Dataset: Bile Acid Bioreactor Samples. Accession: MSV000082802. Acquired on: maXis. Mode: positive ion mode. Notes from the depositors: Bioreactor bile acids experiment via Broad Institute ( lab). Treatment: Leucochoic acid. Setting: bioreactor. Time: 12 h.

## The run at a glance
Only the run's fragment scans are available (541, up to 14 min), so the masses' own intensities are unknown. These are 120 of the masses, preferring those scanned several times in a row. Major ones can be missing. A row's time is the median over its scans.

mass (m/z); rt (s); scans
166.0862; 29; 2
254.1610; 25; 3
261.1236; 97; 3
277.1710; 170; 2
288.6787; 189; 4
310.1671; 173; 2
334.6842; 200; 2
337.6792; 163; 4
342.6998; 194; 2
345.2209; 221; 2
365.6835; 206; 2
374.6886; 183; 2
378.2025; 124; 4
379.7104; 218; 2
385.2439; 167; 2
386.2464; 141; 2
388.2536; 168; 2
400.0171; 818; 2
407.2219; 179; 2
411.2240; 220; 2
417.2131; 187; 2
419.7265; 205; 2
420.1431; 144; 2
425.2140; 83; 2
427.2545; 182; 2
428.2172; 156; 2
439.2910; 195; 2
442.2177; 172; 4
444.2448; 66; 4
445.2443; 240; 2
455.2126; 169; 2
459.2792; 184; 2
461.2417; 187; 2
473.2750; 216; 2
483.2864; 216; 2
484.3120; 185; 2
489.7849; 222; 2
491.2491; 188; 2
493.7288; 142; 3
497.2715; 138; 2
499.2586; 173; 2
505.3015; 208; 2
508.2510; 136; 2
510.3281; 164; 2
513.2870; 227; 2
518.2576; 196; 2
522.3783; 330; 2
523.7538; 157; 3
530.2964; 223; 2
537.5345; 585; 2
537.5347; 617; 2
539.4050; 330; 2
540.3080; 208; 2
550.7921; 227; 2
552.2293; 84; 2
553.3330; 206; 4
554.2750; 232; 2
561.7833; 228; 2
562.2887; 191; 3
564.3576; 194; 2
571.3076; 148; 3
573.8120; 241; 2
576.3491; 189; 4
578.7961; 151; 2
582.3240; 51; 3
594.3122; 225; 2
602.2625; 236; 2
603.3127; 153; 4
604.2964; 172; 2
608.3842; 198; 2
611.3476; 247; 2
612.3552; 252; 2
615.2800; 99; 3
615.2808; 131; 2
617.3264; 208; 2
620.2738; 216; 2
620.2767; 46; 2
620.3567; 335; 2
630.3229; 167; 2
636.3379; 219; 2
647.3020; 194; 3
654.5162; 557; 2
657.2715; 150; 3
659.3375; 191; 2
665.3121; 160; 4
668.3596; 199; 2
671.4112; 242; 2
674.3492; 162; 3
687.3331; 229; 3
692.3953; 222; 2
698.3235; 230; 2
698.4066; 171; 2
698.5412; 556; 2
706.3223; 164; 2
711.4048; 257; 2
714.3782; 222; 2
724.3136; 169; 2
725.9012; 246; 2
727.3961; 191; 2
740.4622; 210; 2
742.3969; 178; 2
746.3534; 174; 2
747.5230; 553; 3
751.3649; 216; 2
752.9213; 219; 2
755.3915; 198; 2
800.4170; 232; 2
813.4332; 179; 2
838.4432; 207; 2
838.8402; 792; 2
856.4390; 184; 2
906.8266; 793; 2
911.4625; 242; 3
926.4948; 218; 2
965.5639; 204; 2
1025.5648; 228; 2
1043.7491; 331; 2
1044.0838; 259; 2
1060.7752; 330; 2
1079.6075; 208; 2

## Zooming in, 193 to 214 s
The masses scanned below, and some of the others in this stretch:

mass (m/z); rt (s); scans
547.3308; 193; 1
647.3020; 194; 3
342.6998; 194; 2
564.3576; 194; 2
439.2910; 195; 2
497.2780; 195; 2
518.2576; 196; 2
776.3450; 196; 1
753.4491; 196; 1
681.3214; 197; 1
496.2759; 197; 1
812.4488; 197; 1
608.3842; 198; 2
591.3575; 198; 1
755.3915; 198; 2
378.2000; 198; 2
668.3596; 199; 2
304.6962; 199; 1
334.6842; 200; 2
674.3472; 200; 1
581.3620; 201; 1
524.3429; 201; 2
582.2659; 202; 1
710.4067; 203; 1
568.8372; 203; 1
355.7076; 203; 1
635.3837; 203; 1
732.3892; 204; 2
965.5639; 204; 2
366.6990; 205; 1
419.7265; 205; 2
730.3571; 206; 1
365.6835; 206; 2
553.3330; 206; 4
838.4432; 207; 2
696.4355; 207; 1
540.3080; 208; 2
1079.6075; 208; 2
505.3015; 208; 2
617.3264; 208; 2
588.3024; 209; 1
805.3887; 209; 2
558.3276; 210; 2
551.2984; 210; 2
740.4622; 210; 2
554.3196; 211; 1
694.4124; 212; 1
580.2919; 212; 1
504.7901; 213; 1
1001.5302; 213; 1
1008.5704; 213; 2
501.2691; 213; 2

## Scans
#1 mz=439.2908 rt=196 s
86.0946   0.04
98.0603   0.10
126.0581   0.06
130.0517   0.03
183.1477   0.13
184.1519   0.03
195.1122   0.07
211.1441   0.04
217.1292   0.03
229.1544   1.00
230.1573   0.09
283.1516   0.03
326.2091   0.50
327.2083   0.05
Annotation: Ion C22H39N4O5+, likely [M+H]+ of C22H38N4O5; structure open. Estimated probability 0.97. Likely class: Polypeptides.
Peaks: 327.2083 C20H27N2O2+; 229.1544 C11H21N2O3+; 211.1441 C11H19N2O2+; 195.1122 C10H15N2O2+; 183.1477 C10H19N2O+; 98.0603 C5H8NO+
Structure candidates for C22H38N4O5 [M+H]+, most likely first: CC(C)CC(N)C(=O)N1CCCC1C(=O)N1CCCC1C(=O)NC(CC(C)C)C(=O)O: 0.13; CCC(C)C(N)C(=O)N1CCCC1C(=O)N1CCCC1C(=O)NC(CC(C)C)C(=O)O (in silico): 0.06; CCC(C)C(N)C(=O)N1CCCC1C(=O)N1CCCC1C(=O)NC(C(=O)O)C(C)CC (in silico): 0.05; CCC(C)C(NC(=O)C1CCCN1C(=O)C1CCCN1C(=O)C(N)CC(C)C)C(=O)O (in silico): 0.04; something else: 0.72

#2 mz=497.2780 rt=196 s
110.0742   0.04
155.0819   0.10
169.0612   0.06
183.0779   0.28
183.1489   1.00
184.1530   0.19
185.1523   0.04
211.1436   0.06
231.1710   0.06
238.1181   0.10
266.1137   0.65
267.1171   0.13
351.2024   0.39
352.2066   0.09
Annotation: Ion C23H38N5O7+, likely [M+H]+ of C23H37N5O7; structure open. Estimated probability 0.87. Likely class: Polypeptides. The selected precursor is its M+1 isotope peak.

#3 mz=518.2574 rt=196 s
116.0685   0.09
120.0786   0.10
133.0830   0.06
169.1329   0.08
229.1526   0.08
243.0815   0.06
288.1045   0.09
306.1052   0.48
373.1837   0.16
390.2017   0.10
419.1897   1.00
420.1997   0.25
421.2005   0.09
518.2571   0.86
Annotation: Ion C23H37N5NaO7+, likely [M+Na]+ of C23H37N5O7; structure open. A better scan would help confirm this. Estimated probability 0.92.
Peaks: 518.2571 C23H37N5NaO7+ (precursor); 120.0786 C6H11NNa+

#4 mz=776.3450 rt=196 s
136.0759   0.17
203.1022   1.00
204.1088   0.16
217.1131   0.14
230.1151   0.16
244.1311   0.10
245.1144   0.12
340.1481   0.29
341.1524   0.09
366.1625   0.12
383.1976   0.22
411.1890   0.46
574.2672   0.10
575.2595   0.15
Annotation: Ion C35H50N7O13+, likely [M+H]+ of C35H49N7O13; structure open. Estimated probability 0.88. Likely class: Polypeptides.
Peaks: 204.1088 C6H14N5O3+; 136.0759 C8H10NO+

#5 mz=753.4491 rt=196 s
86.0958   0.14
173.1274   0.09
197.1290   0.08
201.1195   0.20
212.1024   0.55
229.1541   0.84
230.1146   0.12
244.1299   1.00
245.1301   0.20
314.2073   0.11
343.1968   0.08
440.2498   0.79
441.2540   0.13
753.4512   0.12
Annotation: Ion C35H61N8O10+, likely [M+H]+ of C35H60N8O10; structure open. Estimated probability 0.79.
Peaks: 753.4512 C35H61N8O10+ (precursor); 212.1024 C9H14N3O3+; 197.1290 C10H17N2O2+; 86.0958 C5H12N+

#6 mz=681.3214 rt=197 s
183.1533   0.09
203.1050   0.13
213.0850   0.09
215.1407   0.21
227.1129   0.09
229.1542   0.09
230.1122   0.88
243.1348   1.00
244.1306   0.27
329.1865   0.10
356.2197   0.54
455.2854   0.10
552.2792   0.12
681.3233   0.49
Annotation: Tentatively CC(NC(=O)C(N)C(C)C)C(=O)N1CCCC1C(=O)NC(Cc1ccccc1)C(=O)N1CCCC1C(=O)NC(CCC(=O)O)C(=O)O or a related isomer (C32H46N6O9, [M+Na]+). Another ion of the same compound would help confirm this. Estimated probability 0.55.
Peaks: 681.3233 C32H46N6NaO9+ (precursor); 552.2792 C27H39N5NaO6+ loss of C5H7NO3

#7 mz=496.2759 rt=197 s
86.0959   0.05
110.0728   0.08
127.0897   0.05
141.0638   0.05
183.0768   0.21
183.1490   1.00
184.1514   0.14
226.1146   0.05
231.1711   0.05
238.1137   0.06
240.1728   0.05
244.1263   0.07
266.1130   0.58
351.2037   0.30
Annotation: Appears at about the same time as scan 3, and together they fit one molecule, C23H37N5O7, as [M+Na]+ there and [M+H]+ here. The ion is then C23H38N5O7+.
Peaks: 266.1130 C12H16N3O4+; 238.1137 C6H16N5O5+; 231.1711 C11H23N2O3+; 226.1146 C5H16N5O5+; 183.1490 C10H19N2O+; 183.0768 C8H11N2O3+; 86.0959 C5H12N+
Structure candidates for C23H37N5O7 [M+H]+, most likely first: CCC(C)C(NC(=O)C1CCCN1C(=O)CNC(=O)C1CCC(=O)N1)C(=O)NC(C(=O)O)C(C)C (in silico): 0.15; CC(C)CC(NC(=O)C1CCCN1C(=O)CNC(=O)C1CCC(=O)N1)C(=O)NC(C(=O)O)C(C)C (in silico): 0.04; something else: 0.81

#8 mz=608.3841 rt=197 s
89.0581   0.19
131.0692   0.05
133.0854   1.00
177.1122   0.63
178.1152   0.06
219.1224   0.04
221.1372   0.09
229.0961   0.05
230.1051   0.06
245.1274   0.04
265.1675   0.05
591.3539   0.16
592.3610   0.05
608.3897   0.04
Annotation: [M+NH4]+ of C26H54O14, probably HO-PEG13-OH, OCCOCCOCCOCCOCCOCCOCCOCCOCCOCCOCCOCCOCCO. Estimated probability 0.82. Likely class: Organooxygen compounds.
Peaks: 608.3897 C26H58NO14+ (precursor); 591.3539 C26H55O14+ loss of NH3; 221.1372 C10H21O5+ (piece *CCOCCOCCOCCOCCO); 219.1224 C10H19O5+; 177.1122 C8H17O4+ (piece *CCOCCOCCOCCO); 133.0854 C6H13O3+ (piece *CCOCCOCCO); 131.0692 C6H11O3+; 89.0581 C4H9O2+ (piece *CCOCCO)
Structure candidates for C26H54O14 [M+NH4]+, most likely first: HO-PEG13-OH, OCCOCCOCCOCCOCCOCCOCCOCCOCCOCCOCCOCCOCCO: 0.82; something else: 0.18

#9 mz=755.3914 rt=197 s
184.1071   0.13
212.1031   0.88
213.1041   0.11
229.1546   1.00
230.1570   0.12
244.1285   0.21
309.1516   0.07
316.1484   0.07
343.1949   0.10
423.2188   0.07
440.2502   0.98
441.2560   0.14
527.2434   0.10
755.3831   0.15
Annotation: Ion C33H55N8O12+, likely [M+H]+ of C33H54N8O12; structure open. Estimated probability 0.98.
Peaks: 229.1546 C11H21N2O3+; 212.1031 C9H14N3O3+; 184.1071 C8H14N3O2+

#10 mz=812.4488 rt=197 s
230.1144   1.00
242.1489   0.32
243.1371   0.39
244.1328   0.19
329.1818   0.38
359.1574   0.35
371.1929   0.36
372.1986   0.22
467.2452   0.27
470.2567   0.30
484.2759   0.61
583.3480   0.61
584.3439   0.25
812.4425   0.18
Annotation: Ion C36H62N9O12+, likely [M+H]+ of C36H61N9O12; structure open. Estimated probability 0.71.

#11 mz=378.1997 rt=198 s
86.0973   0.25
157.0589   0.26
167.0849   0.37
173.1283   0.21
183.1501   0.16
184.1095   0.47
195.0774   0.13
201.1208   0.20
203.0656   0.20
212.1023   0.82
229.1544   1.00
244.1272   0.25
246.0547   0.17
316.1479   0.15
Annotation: Reads as magnesium adduct ion (MgC18H30N2O5+). Estimated probability 0.60.

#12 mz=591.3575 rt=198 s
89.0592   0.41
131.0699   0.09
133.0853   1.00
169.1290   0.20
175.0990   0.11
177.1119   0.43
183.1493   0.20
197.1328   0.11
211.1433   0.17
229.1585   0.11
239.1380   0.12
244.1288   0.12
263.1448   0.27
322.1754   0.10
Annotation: Elutes with scan 8, and the two masses fit one molecule, C26H54O14, as [M+NH4]+ there and [M+H]+ here. [M+H]+ of C26H54O14, probably HO-PEG13-OH, OCCOCCOCCOCCOCCOCCOCCOCCOCCOCCOCCOCCOCCO. Estimated probability 0.85. Likely class: Organooxygen compounds.
Peaks: 263.1448 C19H19O+; 229.1585 C16H21O+; 197.1328 C15H17+; 177.1119 C8H17O4+ (piece *CCOCCOCCOCCO); 133.0853 C6H13O3+ (piece *CCOCCOCCO); 131.0699 C6H11O3+; 89.0592 C4H9O2+ (piece *CCOCCO)
Structure candidates for C26H54O14 [M+H]+, most likely first: HO-PEG13-OH, OCCOCCOCCOCCOCCOCCOCCOCCOCCOCCOCCOCCOCCO: 0.85; something else: 0.15

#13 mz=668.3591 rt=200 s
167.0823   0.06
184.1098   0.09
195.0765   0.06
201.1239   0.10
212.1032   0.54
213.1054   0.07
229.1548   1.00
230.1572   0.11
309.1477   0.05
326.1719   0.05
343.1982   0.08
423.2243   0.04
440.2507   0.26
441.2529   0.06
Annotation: Ion C30H50N7O10+, likely [M+H]+ of C30H49N7O10; structure open. Estimated probability 1.00. Likely class: Peptidomimetics.
Peaks: 229.1548 C11H21N2O3+; 212.1032 C9H14N3O3+; 201.1239 C9H17N2O3+; 195.0765 C9H11N2O3+; 167.0823 C8H11N2O2+

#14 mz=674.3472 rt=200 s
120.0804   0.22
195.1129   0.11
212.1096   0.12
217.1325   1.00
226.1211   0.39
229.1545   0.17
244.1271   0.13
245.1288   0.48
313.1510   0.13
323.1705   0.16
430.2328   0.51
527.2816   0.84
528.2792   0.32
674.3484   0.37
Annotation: Likely CC(C)C(NC(=O)C(CO)NC(=O)C(CCC(N)=O)NC(=O)C1CCCN1C(=O)C1CCCN1C(=O)C(N)Cc1ccccc1)C(=O)O or a close isomer (C32H47N7O9, [M+H]+). Estimated probability 0.72. Likely class: Polypeptides.
Peaks: 674.3484 C32H48N7O9+ (precursor); 245.1288 C14H17N2O2+; 229.1545 C11H21N2O3+; 217.1325 C13H17N2O+; 195.1129 C10H15N2O2+; 120.0804 C8H10N+

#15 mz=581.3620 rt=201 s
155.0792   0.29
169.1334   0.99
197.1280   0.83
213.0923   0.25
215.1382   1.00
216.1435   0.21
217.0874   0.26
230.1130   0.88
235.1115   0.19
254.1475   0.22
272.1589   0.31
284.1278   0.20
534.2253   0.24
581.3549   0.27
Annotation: Tentatively CC(C)CC(NC(=O)C(NC(=O)C1CCCN1)C(C)C)C(=O)NCC(=O)N1CCCC1C(=O)NC(C(=O)O)C(C)C or a related isomer (C28H48N6O7, [M+H]+). Estimated probability 0.50.
Peaks: 284.1278 C17H18NO3+; 235.1115 C17H15O+; 230.1130 C9H16N3O4+; 215.1382 C10H19N2O3+; 197.1280 C10H17N2O2+; 169.1334 C9H17N2O+
Structure candidates for C28H48N6O7 [M+H]+, most likely first: CC(C)CC(NC(=O)C(NC(=O)C1CCCN1)C(C)C)C(=O)NCC(=O)N1CCCC1C(=O)NC(C(=O)O)C(C)C: 0.41; something else: 0.59

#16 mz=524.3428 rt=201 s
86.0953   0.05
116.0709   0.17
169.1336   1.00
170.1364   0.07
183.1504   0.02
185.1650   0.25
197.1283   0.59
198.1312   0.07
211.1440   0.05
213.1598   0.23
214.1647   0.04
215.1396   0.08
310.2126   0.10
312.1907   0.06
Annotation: Ion C26H46N5O6+, likely [M+H]+ of C26H45N5O6; structure open. Estimated probability 1.00. Likely class: Polypeptides.
Peaks: 310.2126 C16H28N3O3+; 215.1396 C10H19N2O3+; 213.1598 C11H21N2O2+; 211.1440 C11H19N2O2+; 197.1283 C10H17N2O2+; 185.1650 C10H21N2O+; 169.1336 C9H17N2O+; 116.0709 C5H10NO2+; 86.0953 C5H12N+
Structure candidates for C26H45N5O6 [M+H]+, most likely first: CC(C)CC(NC(=O)C(N)C(C)C)C(=O)N1CCCC1C(=O)NC(C(=O)N1CCCC1C(=O)O)C(C)C: 0.45; CCC(C)C(NC(=O)C(N)C(C)C)C(=O)N1CCCC1C(=O)NC(C(=O)N1CCCC1C(=O)O)C(C)C (in silico): 0.05; something else: 0.50

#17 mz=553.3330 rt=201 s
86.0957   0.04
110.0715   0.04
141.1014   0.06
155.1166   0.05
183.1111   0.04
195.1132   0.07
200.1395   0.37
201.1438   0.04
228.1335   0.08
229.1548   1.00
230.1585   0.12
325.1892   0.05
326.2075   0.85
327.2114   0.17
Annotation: Ion C26H45N6O7+, likely [M+H]+ of C26H44N6O7; structure open. Estimated probability 0.99. Likely class: Polypeptides.
Peaks: 325.1892 C15H25N4O4+; 229.1548 C11H21N2O3+; 228.1335 C10H18N3O3+; 200.1395 C9H18N3O2+; 195.1132 C10H15N2O2+; 141.1014 C7H13N2O+; 86.0957 C5H12N+

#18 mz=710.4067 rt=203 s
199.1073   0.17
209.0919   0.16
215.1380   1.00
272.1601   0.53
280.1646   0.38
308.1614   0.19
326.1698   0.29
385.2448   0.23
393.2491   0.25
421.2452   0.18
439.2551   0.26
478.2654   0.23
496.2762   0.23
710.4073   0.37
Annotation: Tentatively CC(C)CC(NC(=O)C(NC(=O)C1CCCN1C(=O)C(N)CCC(=O)O)C(C)C)C(=O)NCC(=O)N1CCCC1C(=O)NC(C(=O)O)C(C)C or a related isomer (C33H55N7O10, [M+H]+). Estimated probability 0.66. Likely class: Polypeptides.
Peaks: 710.4073 C33H56N7O10+ (precursor); 215.1380 C10H19N2O3+; 209.0919 C10H13N2O3+; 199.1073 C9H15N2O3+

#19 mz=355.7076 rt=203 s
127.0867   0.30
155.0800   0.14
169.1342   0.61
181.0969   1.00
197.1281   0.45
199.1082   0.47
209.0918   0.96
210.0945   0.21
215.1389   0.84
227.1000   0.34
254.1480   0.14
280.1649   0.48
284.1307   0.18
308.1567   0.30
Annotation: No confident match or formula.

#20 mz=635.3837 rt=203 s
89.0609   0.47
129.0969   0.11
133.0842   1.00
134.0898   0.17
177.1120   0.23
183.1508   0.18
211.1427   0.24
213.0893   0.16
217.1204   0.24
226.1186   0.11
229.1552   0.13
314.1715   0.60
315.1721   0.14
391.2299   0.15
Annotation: Low-mass fragments fit 89.0609 C4H9O2+. Commonly read as 89.0609 (polyethylene glycol unit), though other structures fit.

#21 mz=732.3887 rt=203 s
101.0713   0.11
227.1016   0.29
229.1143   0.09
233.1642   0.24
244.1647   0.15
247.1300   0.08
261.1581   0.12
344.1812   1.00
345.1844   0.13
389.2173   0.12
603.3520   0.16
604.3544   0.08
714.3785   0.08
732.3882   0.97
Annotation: Appears at about the same time as scan 18, and together they fit one molecule, C33H55N7O10, as [M+H]+ there and [M+Na]+ here. From this scan alone: Ion C35H54N7O10+, likely [M+H]+ of C35H53N7O10; structure open. A better scan would help confirm this. Estimated probability 0.81.
Peaks: 732.3882 C35H54N7O10+ (precursor); 714.3785 C35H52N7O9+ loss of H2O; 244.1647 C11H22N3O3+; 233.1642 C14H21N2O+; 229.1143 C5H17N4O6+; 101.0713 C4H9N2O+

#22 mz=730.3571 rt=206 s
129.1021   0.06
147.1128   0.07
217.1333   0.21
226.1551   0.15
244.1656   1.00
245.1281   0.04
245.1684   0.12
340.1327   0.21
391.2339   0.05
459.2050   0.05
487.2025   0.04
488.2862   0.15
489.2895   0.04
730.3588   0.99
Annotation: Ion C35H52N7O8S+, likely [M+H]+ of C35H51N7O8S; structure open. Estimated probability 0.96.
Peaks: 730.3588 C35H52N7O8S+ (precursor); 245.1281 C14H17N2O2+; 244.1656 C11H22N3O3+; 226.1551 C11H20N3O2+; 217.1333 C13H17N2O+; 147.1128 C6H15N2O2+; 129.1021 C6H13N2O+
Structure candidates for C35H51N7O8S [M+H]+, most likely first: CSCCC(NC(=O)C1CCC(=O)N1)C(=O)N1CCCC1C(=O)NC(Cc1ccccc1)C(=O)N1CCCC1C(=O)NC(CCCCN)C(=O)O (in silico): 0.23; something else: 0.77

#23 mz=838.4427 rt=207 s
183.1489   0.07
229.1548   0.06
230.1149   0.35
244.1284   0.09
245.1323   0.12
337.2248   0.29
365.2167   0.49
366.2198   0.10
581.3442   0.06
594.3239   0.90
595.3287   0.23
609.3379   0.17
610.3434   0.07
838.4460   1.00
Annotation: Tentatively CCC(C)C(NC(=O)C1CCCN1C(=O)CNC(=O)C1CCCN1C(=O)C(Cc1ccccc1)NC(=O)C1CCCN1)C(=O)N1CCCC1C(=O)NC(CC(N)=O)C(=O)O or a related isomer (C41H59N9O10, [M+H]+). Estimated probability 0.50. Likely class: Peptidomimetics.
Peaks: 838.4460 C41H60N9O10+ (precursor); 229.1548 C11H21N2O3+; 183.1489 C10H19N2O+

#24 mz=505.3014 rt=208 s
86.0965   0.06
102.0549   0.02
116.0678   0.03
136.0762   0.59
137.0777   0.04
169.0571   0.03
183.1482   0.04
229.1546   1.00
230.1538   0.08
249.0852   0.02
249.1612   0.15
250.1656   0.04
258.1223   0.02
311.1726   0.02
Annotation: Tentatively CCC(C)C(NC(=O)C1CCCN1C(=O)C(NC(=O)C(N)Cc1ccc(O)cc1)C(C)CC)C(=O)O or a related isomer (C26H40N4O6, [M+H]+). Estimated probability 0.53.
Peaks: 230.1538 C15H20NO+; 229.1546 C11H21N2O3+; 183.1482 C10H19N2O+; 136.0762 C8H10NO+; 86.0965 C5H12N+
Structure candidates for C26H40N4O6 [M+H]+, most likely first: CCC(C)C(NC(=O)C1CCCN1C(=O)C(NC(=O)C(N)Cc1ccc(O)cc1)C(C)CC)C(=O)O: 0.38; CCC(C)C(NC(=O)C1CCCN1C(=O)C(CC(C)C)NC(=O)C(N)Cc1ccc(O)cc1)C(=O)O (in silico): 0.03; CCC(C)C(NC(=O)C(N)Cc1ccc(O)cc1)C(=O)N1CCCC1C(=O)NC(CC(C)C)C(=O)O (in silico): 0.03; something else: 0.56

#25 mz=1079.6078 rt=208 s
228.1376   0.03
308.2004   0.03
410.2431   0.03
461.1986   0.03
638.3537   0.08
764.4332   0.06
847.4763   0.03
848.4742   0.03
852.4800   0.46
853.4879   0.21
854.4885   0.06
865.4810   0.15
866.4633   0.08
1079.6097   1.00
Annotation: Tentatively CCC(C)C(NC(=O)C(N)CC(N)=O)C(=O)N1CCCC1C(=O)N1CCCC1C(=O)NC(CC(C)C)C(=O)NC(C(=O)NC(CCC(N)=O)C(=O)NC(C(=O)N1CCCC1C(=O)NC(C(=O)O)C(C)C)C(C)O)C(C)O or a related isomer (C49H82N12O15, [M+H]+). Estimated probability 0.52. Likely class: Polypeptides.
Peaks: 1079.6097 C49H83N12O15+ (precursor); 228.1376 C15H18NO+

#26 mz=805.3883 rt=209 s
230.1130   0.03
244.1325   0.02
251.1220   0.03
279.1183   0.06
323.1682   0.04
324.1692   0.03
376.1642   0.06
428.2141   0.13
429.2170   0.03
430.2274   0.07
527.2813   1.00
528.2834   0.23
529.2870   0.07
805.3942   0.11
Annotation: Ion C37H57N8O10S+, likely [M+H]+ of C37H56N8O10S; structure open. Estimated probability 0.84.
Structure candidates for C37H56N8O10S [M+H]+, most likely first: CSCCC(N)C(=O)NC(Cc1ccccc1)C(=O)N1CCCC1C(=O)N1CCCC1C(=O)NC(CCC(N)=O)C(=O)NC(CO)C(=O)NC(C(=O)O)C(C)C (in silico): 0.21; something else: 0.79

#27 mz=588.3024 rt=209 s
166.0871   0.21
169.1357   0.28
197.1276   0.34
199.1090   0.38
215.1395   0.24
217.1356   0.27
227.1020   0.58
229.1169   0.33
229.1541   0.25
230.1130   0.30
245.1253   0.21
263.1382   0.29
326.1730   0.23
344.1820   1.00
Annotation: Tentatively CC(C)C(NC(=O)C1CCCN1)C(=O)NC(CCC(=O)O)C(=O)N1CCCC1C(=O)NC(Cc1ccccc1)C(=O)O or a related isomer (C29H41N5O8, [M+H]+). Estimated probability 0.51. Likely class: Polypeptides.
Peaks: 263.1382 C14H19N2O3+; 245.1253 C9H17N4O4+; 230.1130 C9H16N3O4+; 229.1541 C11H21N2O3+; 227.1020 C10H15N2O4+; 217.1356 C13H17N2O+; 215.1395 C10H19N2O3+; 199.1090 C9H15N2O3+; 197.1276 C10H17N2O2+; 166.0871 C9H12NO2+

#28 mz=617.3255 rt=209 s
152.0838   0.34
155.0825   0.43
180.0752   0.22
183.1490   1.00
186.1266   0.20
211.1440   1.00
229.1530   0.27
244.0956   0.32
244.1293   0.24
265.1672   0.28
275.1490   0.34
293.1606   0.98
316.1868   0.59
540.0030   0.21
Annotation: Best ion formula, uncertain: C30H45N6O8+. Estimated probability 0.52.
Peaks: 244.1293 C10H18N3O4+; 244.0956 C14H14NO3+; 229.1530 C11H21N2O3+; 211.1440 C11H19N2O2+; 186.1266 C13H16N+; 183.1490 C10H19N2O+; 155.0825 C7H11N2O2+

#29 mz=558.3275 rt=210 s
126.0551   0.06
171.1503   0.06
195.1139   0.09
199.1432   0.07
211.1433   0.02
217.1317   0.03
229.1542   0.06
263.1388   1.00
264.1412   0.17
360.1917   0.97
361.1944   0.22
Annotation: Likely CC(C)C(N)C(=O)NC(C(=O)N1CCCC1C(=O)N1CCCC1C(=O)NC(Cc1ccccc1)C(=O)O)C(C)C or a close isomer (C29H43N5O6, [M+H]+). Estimated probability 0.78. Likely class: Polypeptides.
Peaks: 263.1388 C14H19N2O3+; 229.1542 C11H21N2O3+; 199.1432 C10H19N2O2+; 195.1139 C10H15N2O2+; 171.1503 C9H19N2O+; 126.0551 C6H8NO2+

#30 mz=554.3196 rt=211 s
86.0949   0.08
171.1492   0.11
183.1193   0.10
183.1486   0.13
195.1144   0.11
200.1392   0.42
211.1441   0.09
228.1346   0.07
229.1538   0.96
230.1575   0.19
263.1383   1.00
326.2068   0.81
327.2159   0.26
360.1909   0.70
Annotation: Best ion formula, uncertain: C26H44N5O8+. Estimated probability 0.54.
Peaks: 263.1383 C14H19N2O3+; 229.1538 C11H21N2O3+; 228.1346 C10H18N3O3+; 211.1441 C11H19N2O2+; 200.1392 C9H18N3O2+; 195.1144 C10H15N2O2+; 183.1486 C10H19N2O+; 171.1492 C9H19N2O+; 86.0949 C5H12N+

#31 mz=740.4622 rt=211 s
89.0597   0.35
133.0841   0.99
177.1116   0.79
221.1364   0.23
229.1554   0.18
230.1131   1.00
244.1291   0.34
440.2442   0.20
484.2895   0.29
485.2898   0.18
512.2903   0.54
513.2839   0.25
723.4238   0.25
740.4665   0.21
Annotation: [M+NH4]+ of C32H66O17; best candidate, uncertain: HO-PEG16-OH, OCCOCCOCCOCCOCCOCCOCCOCCOCCOCCOCCOCCOCCOCCOCCOCCO. Estimated probability 0.61.
Peaks: 740.4665 C32H70NO17+ (precursor); 221.1364 C10H21O5+; 177.1116 C8H17O4+; 133.0841 C6H13O3+; 89.0597 C4H9O2+
Structure candidates for C32H66O17 [M+NH4]+, most likely first: HO-PEG16-OH, OCCOCCOCCOCCOCCOCCOCCOCCOCCOCCOCCOCCOCCOCCOCCOCCO: 0.61; something else: 0.39

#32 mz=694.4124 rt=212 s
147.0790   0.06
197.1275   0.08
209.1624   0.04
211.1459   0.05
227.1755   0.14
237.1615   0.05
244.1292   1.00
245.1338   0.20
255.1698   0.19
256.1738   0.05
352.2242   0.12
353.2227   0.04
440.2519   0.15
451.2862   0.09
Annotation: Ion C33H56N7O9+, likely [M+H]+ of C33H55N7O9; structure open. Estimated probability 0.74.
Peaks: 255.1698 C13H23N2O3+; 227.1755 C12H23N2O2+; 197.1275 C10H17N2O2+

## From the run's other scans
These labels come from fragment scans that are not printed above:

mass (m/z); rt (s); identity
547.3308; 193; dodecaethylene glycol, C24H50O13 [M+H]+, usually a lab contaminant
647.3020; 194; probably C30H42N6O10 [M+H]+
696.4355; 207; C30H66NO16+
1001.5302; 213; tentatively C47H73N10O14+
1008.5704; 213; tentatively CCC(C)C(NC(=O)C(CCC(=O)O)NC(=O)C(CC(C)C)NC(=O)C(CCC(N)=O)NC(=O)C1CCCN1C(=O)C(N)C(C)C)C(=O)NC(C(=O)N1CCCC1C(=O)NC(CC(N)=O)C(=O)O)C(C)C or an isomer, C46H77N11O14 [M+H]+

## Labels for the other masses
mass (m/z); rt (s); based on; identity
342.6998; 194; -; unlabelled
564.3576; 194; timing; probably [M+NH4]+ of the molecule that gives 547.3308 (dodecaethylene glycol), usually a lab contaminant
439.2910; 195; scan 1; probably C22H38N4O5 [M+H]+
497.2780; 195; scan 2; perhaps an isotope peak of C23H38N5O7+
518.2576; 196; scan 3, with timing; probably [M+Na]+ of the molecule that gives 496.2759 (C23H37N5O7)
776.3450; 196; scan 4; probably C35H49N7O13 [M+H]+
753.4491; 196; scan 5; probably C35H60N8O10 [M+H]+
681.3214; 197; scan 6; tentatively CC(NC(=O)C(N)C(C)C)C(=O)N1CCCC1C(=O)NC(Cc1ccccc1)C(=O)N1CCCC1C(=O)NC(CCC(=O)O)C(=O)O or an isomer, C32H46N6O9 [M+Na]+
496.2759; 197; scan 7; probably C23H37N5O7 [M+H]+
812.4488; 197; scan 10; probably C36H61N9O12 [M+H]+
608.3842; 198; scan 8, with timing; probably [M+NH4]+ of the molecule that gives 591.3575 (likely HO-PEG13-OH), usually a lab contaminant
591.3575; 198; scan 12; likely HO-PEG13-OH, C26H54O14 [M+H]+, usually a lab contaminant
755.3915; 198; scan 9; probably C33H54N8O12 [M+H]+
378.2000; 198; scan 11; probably a magnesium adduct ion
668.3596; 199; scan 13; probably C30H49N7O10 [M+H]+
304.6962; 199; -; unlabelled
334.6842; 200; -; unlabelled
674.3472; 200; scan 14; likely CC(C)C(NC(=O)C(CO)NC(=O)C(CCC(N)=O)NC(=O)C1CCCN1C(=O)C1CCCN1C(=O)C(N)Cc1ccccc1)C(=O)O or an isomer, C32H47N7O9 [M+H]+
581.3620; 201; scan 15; tentatively CC(C)CC(NC(=O)C(NC(=O)C1CCCN1)C(C)C)C(=O)NCC(=O)N1CCCC1C(=O)NC(C(=O)O)C(C)C or an isomer, C28H48N6O7 [M+H]+
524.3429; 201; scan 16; probably C26H45N5O6 [M+H]+
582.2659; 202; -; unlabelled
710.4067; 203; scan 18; tentatively CC(C)CC(NC(=O)C(NC(=O)C1CCCN1C(=O)C(N)CCC(=O)O)C(C)C)C(=O)NCC(=O)N1CCCC1C(=O)NC(C(=O)O)C(C)C or an isomer, C33H55N7O10 [M+H]+
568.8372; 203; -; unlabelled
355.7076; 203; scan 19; unlabelled
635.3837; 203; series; probably a PEG-type polymer or detergent, one of a series with steps of C2H4O
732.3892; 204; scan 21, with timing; probably C35H53N7O10 [M+H]+, though it may just be [M+Na]+ of the molecule that gives 710.4067 (C33H55N7O10)
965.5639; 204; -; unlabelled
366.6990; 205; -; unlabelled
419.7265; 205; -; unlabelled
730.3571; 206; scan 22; probably C35H51N7O8S [M+H]+
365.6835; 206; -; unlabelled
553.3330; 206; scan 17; probably C26H44N6O7 [M+H]+
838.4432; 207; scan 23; tentatively CCC(C)C(NC(=O)C1CCCN1C(=O)CNC(=O)C1CCCN1C(=O)C(Cc1ccccc1)NC(=O)C1CCCN1)C(=O)N1CCCC1C(=O)NC(CC(N)=O)C(=O)O or an isomer, C41H59N9O10 [M+H]+
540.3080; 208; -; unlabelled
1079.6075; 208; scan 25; tentatively CCC(C)C(NC(=O)C(N)CC(N)=O)C(=O)N1CCCC1C(=O)N1CCCC1C(=O)NC(CC(C)C)C(=O)NC(C(=O)NC(CCC(N)=O)C(=O)NC(C(=O)N1CCCC1C(=O)NC(C(=O)O)C(C)C)C(C)O)C(C)O or an isomer, C49H82N12O15 [M+H]+
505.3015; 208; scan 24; tentatively CCC(C)C(NC(=O)C1CCCN1C(=O)C(NC(=O)C(N)Cc1ccc(O)cc1)C(C)CC)C(=O)O or an isomer, C26H40N4O6 [M+H]+
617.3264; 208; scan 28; tentatively C30H45N6O8+
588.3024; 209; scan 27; tentatively CC(C)C(NC(=O)C1CCCN1)C(=O)NC(CCC(=O)O)C(=O)N1CCCC1C(=O)NC(Cc1ccccc1)C(=O)O or an isomer, C29H41N5O8 [M+H]+
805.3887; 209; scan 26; probably C37H56N8O10S [M+H]+
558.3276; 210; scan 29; likely CC(C)C(N)C(=O)NC(C(=O)N1CCCC1C(=O)N1CCCC1C(=O)NC(Cc1ccccc1)C(=O)O)C(C)C or an isomer, C29H43N5O6 [M+H]+
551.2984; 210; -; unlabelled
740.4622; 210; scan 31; tentatively HO-PEG16-OH, C32H66O17 [M+NH4]+, usually a lab contaminant
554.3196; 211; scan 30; tentatively C26H44N5O8+
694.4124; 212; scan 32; probably C33H55N7O9 [M+H]+
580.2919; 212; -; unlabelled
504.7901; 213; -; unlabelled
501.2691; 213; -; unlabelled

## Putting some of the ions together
- At 193 s, 2 masses probably come from one molecule, dodecaethylene glycol (C24H50O13), usually a lab contaminant: 547.3308 [M+H]+ and 564.3576 [M+NH4]+.
- At 197 s, 2 masses probably come from one molecule, C23H37N5O7: 496.2759 [M+H]+ and 518.2576 [M+Na]+.
- At 198 s, 2 masses probably come from one molecule, likely HO-PEG13-OH (C26H54O14), usually a lab contaminant: 591.3575 [M+H]+ and 608.3842 [M+NH4]+.